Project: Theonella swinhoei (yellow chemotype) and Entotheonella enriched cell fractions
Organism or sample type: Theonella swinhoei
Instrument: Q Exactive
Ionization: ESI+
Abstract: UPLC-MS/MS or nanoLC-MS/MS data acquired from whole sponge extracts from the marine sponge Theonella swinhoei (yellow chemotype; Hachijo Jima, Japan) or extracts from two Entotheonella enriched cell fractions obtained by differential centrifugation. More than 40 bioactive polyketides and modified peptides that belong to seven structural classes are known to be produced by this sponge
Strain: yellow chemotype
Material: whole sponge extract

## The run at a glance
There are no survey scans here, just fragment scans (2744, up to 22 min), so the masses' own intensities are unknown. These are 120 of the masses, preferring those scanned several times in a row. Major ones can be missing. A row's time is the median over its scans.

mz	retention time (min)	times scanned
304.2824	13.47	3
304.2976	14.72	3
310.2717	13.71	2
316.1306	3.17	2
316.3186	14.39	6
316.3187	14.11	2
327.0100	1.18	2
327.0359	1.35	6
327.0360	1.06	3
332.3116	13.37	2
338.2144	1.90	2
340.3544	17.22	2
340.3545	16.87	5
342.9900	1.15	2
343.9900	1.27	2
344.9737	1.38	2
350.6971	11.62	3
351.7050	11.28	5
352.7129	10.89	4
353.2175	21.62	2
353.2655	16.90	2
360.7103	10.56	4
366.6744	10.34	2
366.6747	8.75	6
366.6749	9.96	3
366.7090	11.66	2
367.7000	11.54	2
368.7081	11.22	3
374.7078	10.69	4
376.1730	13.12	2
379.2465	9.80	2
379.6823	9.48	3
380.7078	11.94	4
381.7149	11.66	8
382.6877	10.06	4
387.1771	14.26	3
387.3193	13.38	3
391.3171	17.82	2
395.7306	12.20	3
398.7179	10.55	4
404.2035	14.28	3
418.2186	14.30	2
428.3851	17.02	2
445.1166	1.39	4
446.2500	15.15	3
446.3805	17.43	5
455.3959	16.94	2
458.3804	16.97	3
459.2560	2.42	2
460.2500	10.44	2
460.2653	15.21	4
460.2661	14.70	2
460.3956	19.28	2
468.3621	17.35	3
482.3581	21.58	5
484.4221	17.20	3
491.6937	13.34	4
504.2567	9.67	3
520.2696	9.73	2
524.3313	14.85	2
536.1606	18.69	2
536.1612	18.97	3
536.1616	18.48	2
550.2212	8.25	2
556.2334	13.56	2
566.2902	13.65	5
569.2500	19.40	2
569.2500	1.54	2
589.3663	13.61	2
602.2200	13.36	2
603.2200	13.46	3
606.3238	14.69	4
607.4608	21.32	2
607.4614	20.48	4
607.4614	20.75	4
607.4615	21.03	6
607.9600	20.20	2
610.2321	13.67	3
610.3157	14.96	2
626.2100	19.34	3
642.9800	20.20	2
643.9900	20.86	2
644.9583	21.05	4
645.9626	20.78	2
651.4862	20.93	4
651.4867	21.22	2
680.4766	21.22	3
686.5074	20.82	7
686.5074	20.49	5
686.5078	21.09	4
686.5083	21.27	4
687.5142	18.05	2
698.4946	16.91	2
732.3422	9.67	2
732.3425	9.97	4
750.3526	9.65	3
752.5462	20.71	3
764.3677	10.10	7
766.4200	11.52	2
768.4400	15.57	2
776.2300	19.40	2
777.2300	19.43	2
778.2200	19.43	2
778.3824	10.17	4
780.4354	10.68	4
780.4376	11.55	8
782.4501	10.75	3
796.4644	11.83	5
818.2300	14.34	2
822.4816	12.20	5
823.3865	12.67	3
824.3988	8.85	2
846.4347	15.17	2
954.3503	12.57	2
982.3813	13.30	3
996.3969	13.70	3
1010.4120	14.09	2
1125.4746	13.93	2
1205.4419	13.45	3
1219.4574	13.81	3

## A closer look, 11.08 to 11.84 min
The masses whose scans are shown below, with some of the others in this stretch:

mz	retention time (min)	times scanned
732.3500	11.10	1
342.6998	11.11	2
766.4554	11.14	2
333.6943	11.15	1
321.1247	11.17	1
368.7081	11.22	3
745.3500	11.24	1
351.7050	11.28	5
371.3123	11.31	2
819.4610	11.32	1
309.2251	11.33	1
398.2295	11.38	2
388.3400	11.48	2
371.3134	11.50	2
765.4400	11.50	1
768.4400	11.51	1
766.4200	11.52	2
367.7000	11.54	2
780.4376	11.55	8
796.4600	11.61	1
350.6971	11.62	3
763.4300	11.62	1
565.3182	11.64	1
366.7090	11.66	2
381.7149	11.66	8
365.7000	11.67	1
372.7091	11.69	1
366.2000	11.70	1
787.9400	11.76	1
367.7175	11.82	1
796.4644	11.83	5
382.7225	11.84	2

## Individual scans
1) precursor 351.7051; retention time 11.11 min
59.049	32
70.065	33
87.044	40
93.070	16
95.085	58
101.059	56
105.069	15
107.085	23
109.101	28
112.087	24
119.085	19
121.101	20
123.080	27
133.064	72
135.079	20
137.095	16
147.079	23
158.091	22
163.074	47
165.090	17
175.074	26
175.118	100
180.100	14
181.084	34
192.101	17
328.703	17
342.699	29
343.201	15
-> By mass alone: 123.080 C8H11O+, 121.101 C9H13+, 119.085 C9H11+, 112.087 C5H10N3+, 109.101 C8H13+, 107.085 C8H11+, 105.069 C8H9+, 101.059 C5H9O2+, 95.085 C7H11+, 93.070 C7H9+, 87.044 C4H7O2+, 70.065 C4H8N+, 59.049 C3H7O+.

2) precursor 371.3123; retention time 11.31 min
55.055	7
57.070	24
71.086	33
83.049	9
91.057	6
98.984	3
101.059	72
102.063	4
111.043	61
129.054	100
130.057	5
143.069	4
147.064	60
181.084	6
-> [M+H]+, C22H42O4, C(CCC)C(CC)COC(=O)CCCCC(=O)OCC(CC)CCCC, Di(2-ethylhexyl) adipate [level 2]. (Lipids and lipid-like molecules / Fatty Acyls).
Fragment ions:
m/z 55.055 C4H7+
m/z 57.070 C4H9+
m/z 71.086 C5H11+
m/z 83.049 C5H7O+
m/z 101.059 C5H9O2+
m/z 111.043 C6H7O2+
m/z 129.054 C6H9O3+
m/z 147.064 C6H11O4+

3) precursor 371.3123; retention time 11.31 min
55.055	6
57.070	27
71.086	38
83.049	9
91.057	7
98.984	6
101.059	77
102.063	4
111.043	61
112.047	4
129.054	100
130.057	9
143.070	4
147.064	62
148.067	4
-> Di(2-ethylhexyl) adipate, C22H42O4, [M+H]+, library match (level 2). SMILES C(CCC)C(CC)COC(=O)CCCCC(=O)OCC(CC)CCCC. Belongs to Lipids and lipid-like molecules > Fatty Acyls.
Fragment ions:
m/z 55.055 C4H7+
m/z 57.070 C4H9+
m/z 71.086 C5H11+
m/z 83.049 C5H7O+
m/z 101.059 C5H9O2+
m/z 111.043 C6H7O2+
m/z 129.054 C6H9O3+
m/z 147.064 C6H11O4+

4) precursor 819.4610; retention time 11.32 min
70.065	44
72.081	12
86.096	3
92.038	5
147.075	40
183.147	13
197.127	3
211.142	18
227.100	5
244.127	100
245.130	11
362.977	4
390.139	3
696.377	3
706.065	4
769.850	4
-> By mass alone: 72.081 C4H10N+, 70.065 C4H8N+.

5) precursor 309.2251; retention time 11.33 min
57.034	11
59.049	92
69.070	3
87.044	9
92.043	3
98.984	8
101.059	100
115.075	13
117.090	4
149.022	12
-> Likely formula C15H32O6 ([M+H]+, ion C15H33O6+). Class: Organooxygen compounds.
Fragment ions:
m/z 57.034 C3H5O+
m/z 59.049 C3H7O+
m/z 87.044 C4H7O2+
m/z 101.059 C5H9O2+
m/z 115.075 C6H11O2+
Possible structures for C15H32O6 [M+H]+ (probability):
PPG (5), CC(O)COC(C)COC(C)COC(C)COC(C)CO (8%)
CC(O)COC(C)COCC(C)OCC(C)OCC(C)O (4%)
not listed (88%)

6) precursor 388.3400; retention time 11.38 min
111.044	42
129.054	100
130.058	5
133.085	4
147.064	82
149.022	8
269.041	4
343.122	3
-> [M+NH4]+ of C22H42O4, probably Di(2-ethylhexyl) adipate, CCCCC(CC)COC(=O)CCCCC(=O)OCC(CC)CCCC. Class: Fatty Acyls.
Fragment ions:
m/z 111.044 C6H7O2+
m/z 129.054 C6H9O3+
m/z 147.064 C6H11O4+
Possible structures for C22H42O4 [M+NH4]+ (probability):
Di(2-ethylhexyl) adipate, CCCCC(CC)COC(=O)CCCCC(=O)OCC(CC)CCCC (90%)
not listed (10%)

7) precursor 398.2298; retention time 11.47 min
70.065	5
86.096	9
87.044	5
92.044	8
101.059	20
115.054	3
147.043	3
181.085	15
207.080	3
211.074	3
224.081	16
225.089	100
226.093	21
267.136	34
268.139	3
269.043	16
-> Ion formula C24H32NO4+; adduct and structure open.
Fragment ions:
m/z 70.065 C4H8N+
m/z 86.096 C5H12N+
m/z 87.044 C4H7O2+
m/z 101.059 C5H9O2+
m/z 181.085 C10H13O3+
m/z 225.089 C15H13O2+
m/z 267.136 C18H19O2+

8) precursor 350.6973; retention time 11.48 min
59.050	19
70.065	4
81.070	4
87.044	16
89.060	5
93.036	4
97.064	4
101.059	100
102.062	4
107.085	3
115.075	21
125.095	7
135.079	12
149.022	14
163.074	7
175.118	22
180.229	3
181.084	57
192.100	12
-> By mass alone: 125.095 C8H13O+, 115.075 C6H11O2+, 101.059 C5H9O2+, 87.044 C4H7O2+.

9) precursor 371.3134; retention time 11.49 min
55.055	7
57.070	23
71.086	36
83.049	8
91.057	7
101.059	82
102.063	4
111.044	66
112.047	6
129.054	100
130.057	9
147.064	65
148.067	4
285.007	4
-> C22H42O4, seen as [M+H]+. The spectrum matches Di(2-ethylhexyl) adipate, C(CCCC(=O)OCC(CC)CCCC)C(=O)OCC(CC)CCCC (MSI level 2). Class: Fatty Acyls.
Fragment ions:
m/z 55.055 C4H7+
m/z 57.070 C4H9+
m/z 71.086 C5H11+
m/z 83.049 C5H7O+
m/z 101.059 C5H9O2+
m/z 111.044 C6H7O2+
m/z 129.054 C6H9O3+
m/z 147.064 C6H11O4+

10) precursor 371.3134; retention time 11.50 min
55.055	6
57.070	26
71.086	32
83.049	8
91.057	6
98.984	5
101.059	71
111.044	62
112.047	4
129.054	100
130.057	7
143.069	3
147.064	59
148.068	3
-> Putatively Di(2-ethylhexyl) adipate (C22H42O4, [M+H]+): CCCCC(CC)COC(=O)CCCCC(=O)OCC(CC)CCCC. (Fatty Acyls).
Fragment ions:
m/z 55.055 C4H7+
m/z 57.070 C4H9+
m/z 71.086 C5H11+
m/z 83.049 C5H7O+
m/z 101.059 C5H9O2+
m/z 111.044 C6H7O2+
m/z 129.054 C6H9O3+
m/z 147.064 C6H11O4+

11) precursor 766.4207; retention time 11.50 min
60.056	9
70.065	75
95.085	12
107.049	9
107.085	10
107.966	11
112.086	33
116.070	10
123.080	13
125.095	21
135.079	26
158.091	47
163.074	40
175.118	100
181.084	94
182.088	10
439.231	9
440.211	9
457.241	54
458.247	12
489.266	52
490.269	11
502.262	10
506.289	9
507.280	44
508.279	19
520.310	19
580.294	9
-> By mass alone: 158.091 C6H12N3O2+, 123.080 C8H11O+, 116.070 C5H10NO2+, 112.086 C5H10N3+, 107.085 C8H11+, 107.049 C7H7O+, 95.085 C7H11+, 70.065 C4H8N+.

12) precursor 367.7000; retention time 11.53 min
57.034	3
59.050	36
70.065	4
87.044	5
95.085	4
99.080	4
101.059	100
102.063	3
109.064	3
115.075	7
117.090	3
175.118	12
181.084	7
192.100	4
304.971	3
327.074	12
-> By mass alone: 115.075 C6H11O2+, 101.059 C5H9O2+, 87.044 C4H7O2+.

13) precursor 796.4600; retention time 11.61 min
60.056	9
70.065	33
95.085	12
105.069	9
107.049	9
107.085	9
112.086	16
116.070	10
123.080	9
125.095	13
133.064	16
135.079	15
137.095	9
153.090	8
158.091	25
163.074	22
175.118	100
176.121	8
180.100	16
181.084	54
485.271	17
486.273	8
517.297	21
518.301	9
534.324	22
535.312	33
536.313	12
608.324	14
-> By mass alone: 158.091 C6H12N3O2+, 137.095 C9H13O+, 135.079 C9H11O+, 125.095 C8H13O+, 123.080 C8H11O+, 116.070 C5H10NO2+, 112.086 C5H10N3+, 107.085 C8H11+, 107.049 C7H7O+, 105.069 C8H9+, 95.085 C7H11+, 70.065 C4H8N+.

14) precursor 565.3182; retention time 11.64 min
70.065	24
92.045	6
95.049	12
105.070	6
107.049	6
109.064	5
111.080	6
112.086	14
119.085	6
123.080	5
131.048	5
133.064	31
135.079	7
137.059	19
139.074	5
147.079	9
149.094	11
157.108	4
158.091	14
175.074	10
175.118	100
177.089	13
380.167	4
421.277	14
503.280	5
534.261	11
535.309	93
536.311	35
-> Neutral losses: CH2O to 535.309. By mass alone: 158.091 C6H12N3O2+, 123.080 C8H11O+, 119.085 C9H11+, 112.086 C5H10N3+, 111.080 C7H11O+, 107.049 C7H7O+, 105.070 C8H9+, 95.049 C6H7O+, 70.065 C4H8N+.

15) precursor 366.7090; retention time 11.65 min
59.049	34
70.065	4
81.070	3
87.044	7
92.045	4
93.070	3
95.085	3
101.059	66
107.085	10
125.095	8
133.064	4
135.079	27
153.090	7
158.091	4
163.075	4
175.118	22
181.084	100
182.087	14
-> By mass alone: 135.079 C9H11O+, 107.085 C8H11+, 101.059 C5H9O2+, 87.044 C4H7O2+, 59.049 C3H7O+.

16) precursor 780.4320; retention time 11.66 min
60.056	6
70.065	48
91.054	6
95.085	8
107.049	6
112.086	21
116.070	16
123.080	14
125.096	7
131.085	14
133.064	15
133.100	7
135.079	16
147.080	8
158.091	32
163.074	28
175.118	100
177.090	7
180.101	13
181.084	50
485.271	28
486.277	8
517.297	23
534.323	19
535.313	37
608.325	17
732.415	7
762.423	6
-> Likely formula C38H61N5O12 ([M+H]+, ion C38H62N5O12+). Class: Carboxylic acids and derivatives.
Fragment ions:
m/z 70.065 C4H8N+
m/z 91.054 C7H7+
m/z 95.085 C7H11+
m/z 107.049 C7H7O+
m/z 112.086 C5H10N3+
m/z 116.070 C5H10NO2+
m/z 123.080 C8H11O+
m/z 125.096 C8H13O+
m/z 131.085 C10H11+
m/z 133.064 C9H9O+
m/z 133.100 C10H13+
m/z 135.079 C9H11O+
m/z 147.080 C10H11O+
m/z 158.091 C6H12N3O2+
m/z 163.074 C10H11O2+
m/z 175.118 C6H15N4O2+
m/z 177.090 C11H13O2+
m/z 180.101 C10H14NO2+
m/z 181.084 C10H13O3+
m/z 485.271 C25H41O9+
m/z 535.313 C29H45NO8+•
m/z 608.325 C29H46N5O9+
m/z 732.415 C37H58N5O10+
m/z 762.423 C38H60N5O11+
Possible structures for C38H61N5O12 [M+H]+ (probability):
pseudoonnamide A, C=C1CC(O)(C(O)C(=O)NC2OCOC3C2OC(CC(O)CCCC=CC=CC=CC(=O)NC(CCCNC(=N)N)C(=O)O)C(C)(C)C3OC)OC(C)C1C (19%)
13-des-O-methylonnamide A, C=C1CC(OC)(C(O)C(=O)NC2OCOC3C2OC(CC(O)CCCC=CC=CC=CC(=O)NC(CCCNC(=N)N)C(=O)O)C(C)(C)C3O)OC(C)C1C (10%)
icadamide C, C=C1CC(OC)(C(O)C(=O)NC2OCOC3C2OC(CC(C=CCC=CC=CC(=O)NC(CCCNC(=N)N)C(=O)O)OC)C(C)(C)C3OC)OC(C)C1C (9%)
not listed (62%)

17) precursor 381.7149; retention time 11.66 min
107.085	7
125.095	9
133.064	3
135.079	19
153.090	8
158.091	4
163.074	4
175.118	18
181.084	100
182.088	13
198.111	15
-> By mass alone: 125.095 C8H13O+, 107.085 C8H11+.

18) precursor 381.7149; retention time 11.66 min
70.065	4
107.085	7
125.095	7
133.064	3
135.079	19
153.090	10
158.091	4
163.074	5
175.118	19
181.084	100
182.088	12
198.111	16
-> By mass alone: 135.079 C9H11O+, 125.095 C8H13O+, 107.085 C8H11+.

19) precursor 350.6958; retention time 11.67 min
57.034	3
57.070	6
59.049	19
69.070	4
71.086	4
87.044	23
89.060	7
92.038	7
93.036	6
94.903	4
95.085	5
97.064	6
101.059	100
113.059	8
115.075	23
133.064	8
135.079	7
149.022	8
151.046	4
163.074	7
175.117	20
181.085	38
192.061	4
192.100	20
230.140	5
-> By mass alone: 115.075 C6H11O2+, 113.059 C6H9O2+, 101.059 C5H9O2+, 97.064 C6H9O+, 89.060 C4H9O2+, 87.044 C4H7O2+, 59.049 C3H7O+.

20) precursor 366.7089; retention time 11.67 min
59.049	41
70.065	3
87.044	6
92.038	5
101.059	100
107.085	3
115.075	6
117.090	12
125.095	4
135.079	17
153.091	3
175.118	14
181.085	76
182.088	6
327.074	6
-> By mass alone: 115.075 C6H11O2+, 101.059 C5H9O2+, 87.044 C4H7O2+, 59.049 C3H7O+.

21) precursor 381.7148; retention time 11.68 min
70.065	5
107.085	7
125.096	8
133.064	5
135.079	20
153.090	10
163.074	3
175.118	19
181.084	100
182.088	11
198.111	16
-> By mass alone: 135.079 C9H11O+, 125.096 C8H13O+, 107.085 C8H11+, 70.065 C4H8N+.

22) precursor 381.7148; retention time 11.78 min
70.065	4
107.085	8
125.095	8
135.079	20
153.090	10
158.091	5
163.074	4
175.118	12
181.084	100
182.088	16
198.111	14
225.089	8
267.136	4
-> By mass alone: 158.091 C6H12N3O2+, 135.079 C9H11O+, 125.095 C8H13O+, 107.085 C8H11+.

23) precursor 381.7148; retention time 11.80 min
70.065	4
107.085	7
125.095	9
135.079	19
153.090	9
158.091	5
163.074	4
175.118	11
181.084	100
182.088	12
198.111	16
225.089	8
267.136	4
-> By mass alone: 125.095 C8H13O+, 107.085 C8H11+.

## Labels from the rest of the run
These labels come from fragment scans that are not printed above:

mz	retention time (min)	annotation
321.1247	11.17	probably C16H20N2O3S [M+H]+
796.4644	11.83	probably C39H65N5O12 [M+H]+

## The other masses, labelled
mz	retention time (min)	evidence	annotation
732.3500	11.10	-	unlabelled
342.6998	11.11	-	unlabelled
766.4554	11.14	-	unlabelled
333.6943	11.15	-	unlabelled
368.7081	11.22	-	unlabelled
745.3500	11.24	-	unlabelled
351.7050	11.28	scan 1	unlabelled
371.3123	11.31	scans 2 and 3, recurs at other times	putatively Di(2-ethylhexyl) adipate, C22H42O4 [M+H]+, usually a lab contaminant (perhaps background, or a peak's tail)
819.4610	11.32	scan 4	unlabelled
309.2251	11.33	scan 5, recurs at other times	probably C15H32O6 [M+H]+ (perhaps background, or a peak's tail)
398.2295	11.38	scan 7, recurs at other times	C24H32NO4+ (perhaps background, or a peak's tail)
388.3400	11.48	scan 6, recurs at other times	likely Di(2-ethylhexyl) adipate, C22H42O4 [M+NH4]+, usually a lab contaminant (perhaps background, or a peak's tail)
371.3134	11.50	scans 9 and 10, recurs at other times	putatively Di(2-ethylhexyl) adipate, C22H42O4 [M+H]+, usually a lab contaminant (perhaps background, or a peak's tail)
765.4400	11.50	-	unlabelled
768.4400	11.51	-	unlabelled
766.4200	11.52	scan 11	unlabelled
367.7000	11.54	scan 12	unlabelled
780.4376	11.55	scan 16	probably C38H61N5O12 [M+H]+
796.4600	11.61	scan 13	unlabelled
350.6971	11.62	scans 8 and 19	unlabelled
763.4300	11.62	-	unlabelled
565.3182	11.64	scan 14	unlabelled
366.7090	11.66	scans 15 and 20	unlabelled
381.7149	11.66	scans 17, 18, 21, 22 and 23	unlabelled
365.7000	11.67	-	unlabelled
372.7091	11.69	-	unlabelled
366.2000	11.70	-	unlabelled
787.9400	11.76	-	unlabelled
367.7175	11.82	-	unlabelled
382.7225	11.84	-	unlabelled